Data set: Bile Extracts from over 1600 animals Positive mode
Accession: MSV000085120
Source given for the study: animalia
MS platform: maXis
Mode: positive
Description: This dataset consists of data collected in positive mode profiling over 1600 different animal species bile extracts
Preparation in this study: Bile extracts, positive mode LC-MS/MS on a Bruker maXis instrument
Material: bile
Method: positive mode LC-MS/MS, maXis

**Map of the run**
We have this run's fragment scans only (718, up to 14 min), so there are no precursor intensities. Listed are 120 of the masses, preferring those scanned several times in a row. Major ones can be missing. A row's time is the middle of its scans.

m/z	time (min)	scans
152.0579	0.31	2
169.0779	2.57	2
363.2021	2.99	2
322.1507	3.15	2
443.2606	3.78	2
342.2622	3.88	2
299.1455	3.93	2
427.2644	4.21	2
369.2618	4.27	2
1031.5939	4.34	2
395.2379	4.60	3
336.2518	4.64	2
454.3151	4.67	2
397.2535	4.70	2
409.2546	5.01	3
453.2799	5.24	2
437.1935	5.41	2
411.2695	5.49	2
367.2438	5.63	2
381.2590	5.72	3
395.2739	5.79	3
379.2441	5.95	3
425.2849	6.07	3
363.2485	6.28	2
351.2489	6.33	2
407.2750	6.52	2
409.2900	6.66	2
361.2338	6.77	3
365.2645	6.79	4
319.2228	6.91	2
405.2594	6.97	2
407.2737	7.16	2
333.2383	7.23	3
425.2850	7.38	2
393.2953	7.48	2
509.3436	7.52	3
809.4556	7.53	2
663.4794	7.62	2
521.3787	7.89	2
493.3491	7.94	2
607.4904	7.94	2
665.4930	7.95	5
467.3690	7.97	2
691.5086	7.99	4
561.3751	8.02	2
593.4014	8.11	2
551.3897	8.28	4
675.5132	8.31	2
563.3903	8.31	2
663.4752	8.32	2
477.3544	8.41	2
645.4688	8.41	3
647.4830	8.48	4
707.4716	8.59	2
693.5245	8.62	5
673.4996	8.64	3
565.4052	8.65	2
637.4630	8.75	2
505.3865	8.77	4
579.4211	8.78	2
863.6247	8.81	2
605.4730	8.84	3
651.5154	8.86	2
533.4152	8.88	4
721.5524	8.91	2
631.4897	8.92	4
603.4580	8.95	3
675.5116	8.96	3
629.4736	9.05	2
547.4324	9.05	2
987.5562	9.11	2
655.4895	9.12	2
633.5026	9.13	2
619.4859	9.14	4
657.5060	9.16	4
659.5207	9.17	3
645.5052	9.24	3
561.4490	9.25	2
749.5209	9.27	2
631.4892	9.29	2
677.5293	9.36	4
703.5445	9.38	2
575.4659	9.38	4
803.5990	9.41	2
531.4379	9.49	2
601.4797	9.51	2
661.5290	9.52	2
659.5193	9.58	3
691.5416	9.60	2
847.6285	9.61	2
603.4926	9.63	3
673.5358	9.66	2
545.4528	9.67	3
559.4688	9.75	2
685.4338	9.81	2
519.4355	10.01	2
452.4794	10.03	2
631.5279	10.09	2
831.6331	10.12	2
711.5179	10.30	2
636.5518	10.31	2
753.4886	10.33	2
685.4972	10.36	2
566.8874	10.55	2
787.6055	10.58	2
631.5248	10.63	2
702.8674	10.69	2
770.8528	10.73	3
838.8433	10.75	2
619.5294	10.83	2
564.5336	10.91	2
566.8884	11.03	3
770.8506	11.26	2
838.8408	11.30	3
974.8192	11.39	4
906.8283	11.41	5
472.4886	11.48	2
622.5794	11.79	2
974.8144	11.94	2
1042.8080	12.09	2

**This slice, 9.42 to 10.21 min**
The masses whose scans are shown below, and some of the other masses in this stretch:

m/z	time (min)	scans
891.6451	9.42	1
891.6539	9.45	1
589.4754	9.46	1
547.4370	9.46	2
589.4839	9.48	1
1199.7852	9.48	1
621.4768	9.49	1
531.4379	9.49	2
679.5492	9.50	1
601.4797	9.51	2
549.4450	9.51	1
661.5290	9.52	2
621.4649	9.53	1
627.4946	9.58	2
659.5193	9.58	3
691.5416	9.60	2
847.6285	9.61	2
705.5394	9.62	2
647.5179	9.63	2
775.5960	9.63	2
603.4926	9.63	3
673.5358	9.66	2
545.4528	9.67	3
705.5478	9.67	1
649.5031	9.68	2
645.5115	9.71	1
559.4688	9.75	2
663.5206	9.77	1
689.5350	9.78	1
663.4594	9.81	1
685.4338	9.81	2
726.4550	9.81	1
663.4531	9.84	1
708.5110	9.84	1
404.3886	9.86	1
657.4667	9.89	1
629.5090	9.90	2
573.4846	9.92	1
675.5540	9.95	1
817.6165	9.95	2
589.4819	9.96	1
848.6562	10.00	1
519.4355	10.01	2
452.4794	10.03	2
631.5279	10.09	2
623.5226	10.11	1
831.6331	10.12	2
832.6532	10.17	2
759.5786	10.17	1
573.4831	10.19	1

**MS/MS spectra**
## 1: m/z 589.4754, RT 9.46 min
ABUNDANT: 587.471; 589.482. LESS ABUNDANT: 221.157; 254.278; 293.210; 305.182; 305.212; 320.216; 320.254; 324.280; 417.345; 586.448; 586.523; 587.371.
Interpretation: The ion is C35H66NaO5+. A better scan would help confirm this.

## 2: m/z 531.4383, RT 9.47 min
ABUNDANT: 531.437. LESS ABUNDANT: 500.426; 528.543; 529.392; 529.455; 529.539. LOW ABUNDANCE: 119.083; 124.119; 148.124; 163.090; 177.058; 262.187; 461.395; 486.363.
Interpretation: The ion is C32H60NaO4+. A better scan would help confirm this.

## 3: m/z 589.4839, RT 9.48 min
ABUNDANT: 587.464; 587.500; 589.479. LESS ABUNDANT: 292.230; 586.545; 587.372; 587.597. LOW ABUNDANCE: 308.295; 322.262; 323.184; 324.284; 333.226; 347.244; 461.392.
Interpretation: The ion is C35H66NaO5+. A better scan would help confirm this.

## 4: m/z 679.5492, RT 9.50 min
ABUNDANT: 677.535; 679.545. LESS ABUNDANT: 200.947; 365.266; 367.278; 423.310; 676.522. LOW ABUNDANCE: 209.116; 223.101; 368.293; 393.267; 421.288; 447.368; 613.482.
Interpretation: Tentative composition C41H75O7+. This ion alone may not settle the call.

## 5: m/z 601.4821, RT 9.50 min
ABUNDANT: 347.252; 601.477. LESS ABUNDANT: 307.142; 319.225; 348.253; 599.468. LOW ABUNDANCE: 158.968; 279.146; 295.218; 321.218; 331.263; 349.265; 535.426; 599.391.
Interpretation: Tentative composition C38H65O5+. A better scan would help confirm this.

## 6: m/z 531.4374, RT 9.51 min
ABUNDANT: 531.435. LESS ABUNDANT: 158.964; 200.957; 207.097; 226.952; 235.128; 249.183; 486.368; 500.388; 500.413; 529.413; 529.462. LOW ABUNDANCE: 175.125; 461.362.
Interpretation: The ion is C32H60NaO4+. A better scan would help confirm this.

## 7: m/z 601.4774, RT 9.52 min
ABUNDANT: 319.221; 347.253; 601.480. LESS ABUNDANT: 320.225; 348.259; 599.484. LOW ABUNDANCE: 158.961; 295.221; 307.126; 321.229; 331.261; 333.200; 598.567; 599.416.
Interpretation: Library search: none. Tentative formulas, best first: C33H65N2O7+, score 0.13.

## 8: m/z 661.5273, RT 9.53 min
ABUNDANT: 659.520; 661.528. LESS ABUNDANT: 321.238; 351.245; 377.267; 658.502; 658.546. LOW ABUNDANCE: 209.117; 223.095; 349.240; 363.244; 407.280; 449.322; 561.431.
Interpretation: Tentative composition C39H72NaO6+. What was isolated is the M+2 isotope of that ion.

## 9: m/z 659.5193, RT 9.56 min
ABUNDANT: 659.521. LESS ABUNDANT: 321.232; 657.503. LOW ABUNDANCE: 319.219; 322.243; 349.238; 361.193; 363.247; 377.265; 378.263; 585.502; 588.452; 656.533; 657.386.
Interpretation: Tentative composition C39H72NaO6+. A better scan would help confirm this.

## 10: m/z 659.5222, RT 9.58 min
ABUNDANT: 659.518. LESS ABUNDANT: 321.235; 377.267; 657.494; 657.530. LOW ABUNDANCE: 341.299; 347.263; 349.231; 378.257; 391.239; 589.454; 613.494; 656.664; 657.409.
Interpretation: Tentative composition C39H72NaO6+. A better scan would help confirm this.

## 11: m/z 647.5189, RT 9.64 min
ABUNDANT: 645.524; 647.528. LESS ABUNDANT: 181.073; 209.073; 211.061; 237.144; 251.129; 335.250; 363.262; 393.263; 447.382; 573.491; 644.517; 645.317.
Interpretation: Tentative composition C38H72NaO6+. This ion alone may not settle the call.

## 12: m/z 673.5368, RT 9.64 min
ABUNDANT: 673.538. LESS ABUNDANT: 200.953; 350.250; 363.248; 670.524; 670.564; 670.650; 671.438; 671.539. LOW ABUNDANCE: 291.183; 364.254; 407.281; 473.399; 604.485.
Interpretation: Tentative composition C40H74NaO6+. A better scan would help confirm this.

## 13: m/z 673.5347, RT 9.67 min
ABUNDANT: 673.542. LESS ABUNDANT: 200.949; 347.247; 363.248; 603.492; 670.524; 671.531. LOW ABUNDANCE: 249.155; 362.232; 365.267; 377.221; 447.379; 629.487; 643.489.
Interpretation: Tentative composition C40H74NaO6+. A better scan would help confirm this.

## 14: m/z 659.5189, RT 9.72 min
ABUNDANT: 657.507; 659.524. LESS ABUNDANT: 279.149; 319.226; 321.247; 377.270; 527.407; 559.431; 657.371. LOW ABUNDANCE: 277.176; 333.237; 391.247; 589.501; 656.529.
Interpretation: Tentative composition C39H72NaO6+. A better scan would help confirm this.

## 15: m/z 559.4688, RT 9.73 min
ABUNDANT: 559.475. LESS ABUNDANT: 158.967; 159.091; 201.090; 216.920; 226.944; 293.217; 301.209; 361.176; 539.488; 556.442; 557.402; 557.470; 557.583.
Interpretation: Tentative composition C36H63O4+. A better scan would help confirm this.

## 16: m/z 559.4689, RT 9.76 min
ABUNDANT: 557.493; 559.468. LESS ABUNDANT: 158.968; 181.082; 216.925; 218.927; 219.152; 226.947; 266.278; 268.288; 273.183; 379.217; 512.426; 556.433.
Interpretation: Tentative composition C36H63O4+. A better scan would help confirm this.

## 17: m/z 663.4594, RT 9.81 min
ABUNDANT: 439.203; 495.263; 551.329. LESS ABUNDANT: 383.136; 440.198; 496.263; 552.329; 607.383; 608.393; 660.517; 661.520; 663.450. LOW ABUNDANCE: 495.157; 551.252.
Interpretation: Likely Tris(2,4-di-tert-butylphenyl)phosphate, CC(C)(C)c1ccc(OP(=O)(Oc2ccc(C(C)(C)C)cc2C(C)(C)C)Oc2ccc(C(C)(C)C)cc2C(C)(C)C)c(C(C)(C)C)c1 (C42H63O4P, [M+H]+).
Assigned peaks:
439.203 = C26H32O4P+
495.263 = C30H40O4P+
551.329 = C34H48O4P+
663.450 = precursor
Chance of each structure for C42H63O4P [M+H]+:
0.81 Tris(2,4-di-tert-butylphenyl)phosphate, CC(C)(C)c1ccc(OP(=O)(Oc2ccc(C(C)(C)C)cc2C(C)(C)C)Oc2ccc(C(C)(C)C)cc2C(C)(C)C)c(C(C)(C)C)c1
0.19 something else

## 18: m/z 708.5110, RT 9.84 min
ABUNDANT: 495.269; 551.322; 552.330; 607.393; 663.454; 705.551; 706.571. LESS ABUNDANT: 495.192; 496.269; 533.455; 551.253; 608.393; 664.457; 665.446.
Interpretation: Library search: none. Tentative formulas, best first: C37H75NO9P+, score 0.11. Mass differences fit C2H7N to 663.454.

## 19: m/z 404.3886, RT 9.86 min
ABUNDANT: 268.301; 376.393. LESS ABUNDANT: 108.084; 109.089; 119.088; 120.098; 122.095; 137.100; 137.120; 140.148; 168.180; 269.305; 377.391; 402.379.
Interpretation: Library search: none. Tentative formulas, best first: C27H50NO+, score 0.61. If right, neutral C27H49NO, [M+H]+. Assuming C27H50NO+: fragment formulas: 376.393 C26H50N+, 268.301 C18H38N+, 122.095 C8H12N+. Mass differences fit CO to 376.393.

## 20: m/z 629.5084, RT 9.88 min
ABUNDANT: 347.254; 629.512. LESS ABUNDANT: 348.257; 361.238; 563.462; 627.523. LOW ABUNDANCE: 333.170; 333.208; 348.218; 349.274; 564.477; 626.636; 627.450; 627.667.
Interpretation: Tentative composition C38H70NaO5+. A better scan would help confirm this.
Assigned peaks:
347.254 = C20H36NaO3+
361.238 = C20H34NaO4+
629.512 = precursor

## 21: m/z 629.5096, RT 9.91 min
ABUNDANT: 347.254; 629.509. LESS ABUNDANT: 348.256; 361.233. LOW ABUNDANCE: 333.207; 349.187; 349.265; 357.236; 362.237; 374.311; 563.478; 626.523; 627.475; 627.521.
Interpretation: Tentative composition C38H70NaO5+.
Assigned peaks:
361.233 = C20H34NaO4+
629.509 = precursor

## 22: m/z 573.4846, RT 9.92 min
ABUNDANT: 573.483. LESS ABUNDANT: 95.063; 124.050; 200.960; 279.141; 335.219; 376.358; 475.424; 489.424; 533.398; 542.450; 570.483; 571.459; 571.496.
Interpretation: Tentative composition C37H65O4+. This ion alone may not settle the call.

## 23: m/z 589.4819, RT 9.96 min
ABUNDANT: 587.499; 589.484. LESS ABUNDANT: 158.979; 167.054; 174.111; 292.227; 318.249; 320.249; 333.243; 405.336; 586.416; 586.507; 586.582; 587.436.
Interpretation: Tentative composition C35H66NaO5+. A better scan would help confirm this.

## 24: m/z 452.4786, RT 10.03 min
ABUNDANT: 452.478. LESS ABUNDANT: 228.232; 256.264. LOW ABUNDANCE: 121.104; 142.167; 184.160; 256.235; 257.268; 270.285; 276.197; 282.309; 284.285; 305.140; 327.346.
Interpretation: Ion C30H62NO+, likely [M+H]+ of C30H61NO; structure open.
Assigned peaks:
228.232 = C14H30NO+
256.264 = C16H34NO+
452.478 = precursor
Chance of each structure for C30H61NO [M+H]+:
0.39 N-tetradecylhexadecanamide, CCCCCCCCCCCCCCCC(=O)NCCCCCCCCCCCCCC
0.15 N-hexadecyltetradecanamide, CCCCCCCCCCCCCCCCNC(=O)CCCCCCCCCCCCC
0.46 something else

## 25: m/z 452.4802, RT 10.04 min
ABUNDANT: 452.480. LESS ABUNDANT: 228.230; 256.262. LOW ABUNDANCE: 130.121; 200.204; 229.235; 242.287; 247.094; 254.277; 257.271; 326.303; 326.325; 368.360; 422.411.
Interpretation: Tentatively N-hexadecyltetradecanamide, CCCCCCCCCCCCCCCCNC(=O)CCCCCCCCCCCCC or a related isomer (C30H61NO, [M+H]+).
Assigned peaks:
130.121 = C7H16NO+
228.230 = C14H30NO+
256.262 = C16H34NO+
452.480 = precursor
Chance of each structure for C30H61NO [M+H]+:
0.40 N-hexadecyltetradecanamide, CCCCCCCCCCCCCCCCNC(=O)CCCCCCCCCCCCC
0.19 N-tetradecylhexadecanamide, CCCCCCCCCCCCCCCC(=O)NCCCCCCCCCCCCCC
0.07 N-octadecyldodecanamide, CCCCCCCCCCCCCCCCCCNC(=O)CCCCCCCCCCC
0.34 something else

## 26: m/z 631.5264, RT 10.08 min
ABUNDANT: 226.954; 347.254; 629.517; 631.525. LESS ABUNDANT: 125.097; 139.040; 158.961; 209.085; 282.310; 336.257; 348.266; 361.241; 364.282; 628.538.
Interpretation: Tentative composition C40H71O5+.

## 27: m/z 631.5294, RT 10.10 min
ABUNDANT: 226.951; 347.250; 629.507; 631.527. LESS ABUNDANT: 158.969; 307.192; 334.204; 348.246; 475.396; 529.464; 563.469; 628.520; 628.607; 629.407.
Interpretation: Reads as inorganic or metal-containing ion. A better scan would help confirm this.

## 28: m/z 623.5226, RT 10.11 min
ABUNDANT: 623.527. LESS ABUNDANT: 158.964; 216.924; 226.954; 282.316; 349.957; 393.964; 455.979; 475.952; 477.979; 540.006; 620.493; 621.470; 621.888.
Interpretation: Reads as inorganic or metal-containing ion. A better scan would help confirm this.

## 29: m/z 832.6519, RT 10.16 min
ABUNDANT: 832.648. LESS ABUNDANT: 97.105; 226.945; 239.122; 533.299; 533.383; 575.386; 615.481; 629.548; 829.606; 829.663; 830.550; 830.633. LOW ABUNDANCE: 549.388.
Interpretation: Reads as siloxane background ion. A better scan would help confirm this.

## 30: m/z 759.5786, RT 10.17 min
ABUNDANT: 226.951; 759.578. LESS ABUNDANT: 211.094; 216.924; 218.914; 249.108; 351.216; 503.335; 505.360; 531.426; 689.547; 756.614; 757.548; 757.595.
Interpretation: Tentative composition C42H81NO8P+. What was isolated is the M+1 isotope of that ion.

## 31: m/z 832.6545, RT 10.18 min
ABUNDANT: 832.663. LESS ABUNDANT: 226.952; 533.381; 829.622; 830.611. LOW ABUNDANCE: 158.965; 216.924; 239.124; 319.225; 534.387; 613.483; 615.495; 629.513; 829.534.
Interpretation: Tentative composition C48H91NNaO8+. This ion alone may not settle the call.

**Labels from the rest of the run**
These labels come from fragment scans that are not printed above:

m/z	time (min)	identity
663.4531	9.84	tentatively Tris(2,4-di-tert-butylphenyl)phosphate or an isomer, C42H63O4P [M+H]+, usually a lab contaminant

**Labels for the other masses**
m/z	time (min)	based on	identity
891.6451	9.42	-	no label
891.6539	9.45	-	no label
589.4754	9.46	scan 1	probably C35H66NaO5+, in a PEG-type series, so probably a contaminant
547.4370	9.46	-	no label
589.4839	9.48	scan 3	probably C35H66NaO5+
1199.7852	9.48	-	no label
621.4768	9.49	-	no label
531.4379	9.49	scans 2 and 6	probably C32H60NaO4+
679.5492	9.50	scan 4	tentatively C41H75O7+
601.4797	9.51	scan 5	tentatively C38H65O5+
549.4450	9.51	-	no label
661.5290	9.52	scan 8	perhaps an isotope peak of C39H72NaO6+
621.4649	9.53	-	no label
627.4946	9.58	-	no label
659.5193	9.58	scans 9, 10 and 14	tentatively C39H72NaO6+
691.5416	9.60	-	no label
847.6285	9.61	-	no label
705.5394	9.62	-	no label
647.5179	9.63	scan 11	tentatively C38H72NaO6+
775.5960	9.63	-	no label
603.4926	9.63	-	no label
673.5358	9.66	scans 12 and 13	tentatively C40H74NaO6+
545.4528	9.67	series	likely a PEG-type polymer or detergent, in a series 44.026 Da apart in neutral mass
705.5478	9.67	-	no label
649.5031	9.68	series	likely a PEG-type polymer or detergent, in a series 44.026 Da apart in neutral mass
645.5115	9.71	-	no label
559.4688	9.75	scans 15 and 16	tentatively C36H63O4+
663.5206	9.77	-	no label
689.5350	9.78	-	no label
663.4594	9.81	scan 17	likely Tris(2,4-di-tert-butylphenyl)phosphate, C42H63O4P [M+H]+, usually a lab contaminant
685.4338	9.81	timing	probably [M+Na]+ of the molecule that gives 663.4531 (tentatively Tris(2,4-di-tert-butylphenyl)phosphate or an isomer), usually a lab contaminant
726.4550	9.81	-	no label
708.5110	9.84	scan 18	no label
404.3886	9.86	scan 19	no label
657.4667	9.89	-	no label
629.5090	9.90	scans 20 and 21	tentatively C38H70NaO5+
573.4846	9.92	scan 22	tentatively C37H65O4+
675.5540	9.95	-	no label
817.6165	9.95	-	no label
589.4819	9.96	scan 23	tentatively C35H66NaO5+, in a PEG-type series, so probably a contaminant
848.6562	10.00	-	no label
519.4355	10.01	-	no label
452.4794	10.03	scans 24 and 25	tentatively N-hexadecyltetradecanamide or an isomer, C30H61NO [M+H]+
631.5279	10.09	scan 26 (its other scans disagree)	tentatively C40H71O5+
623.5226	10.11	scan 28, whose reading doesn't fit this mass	no label
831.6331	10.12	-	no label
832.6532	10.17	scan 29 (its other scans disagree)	probably a siloxane background ion
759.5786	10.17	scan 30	perhaps an isotope peak of C42H81NO8P+
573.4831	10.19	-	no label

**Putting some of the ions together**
- At 9.84 min, 2 masses probably come from one molecule, tentatively Tris(2,4-di-tert-butylphenyl)phosphate or an isomer (C42H63O4P), usually a lab contaminant: 663.4531 [M+H]+ and 685.4338 [M+Na]+.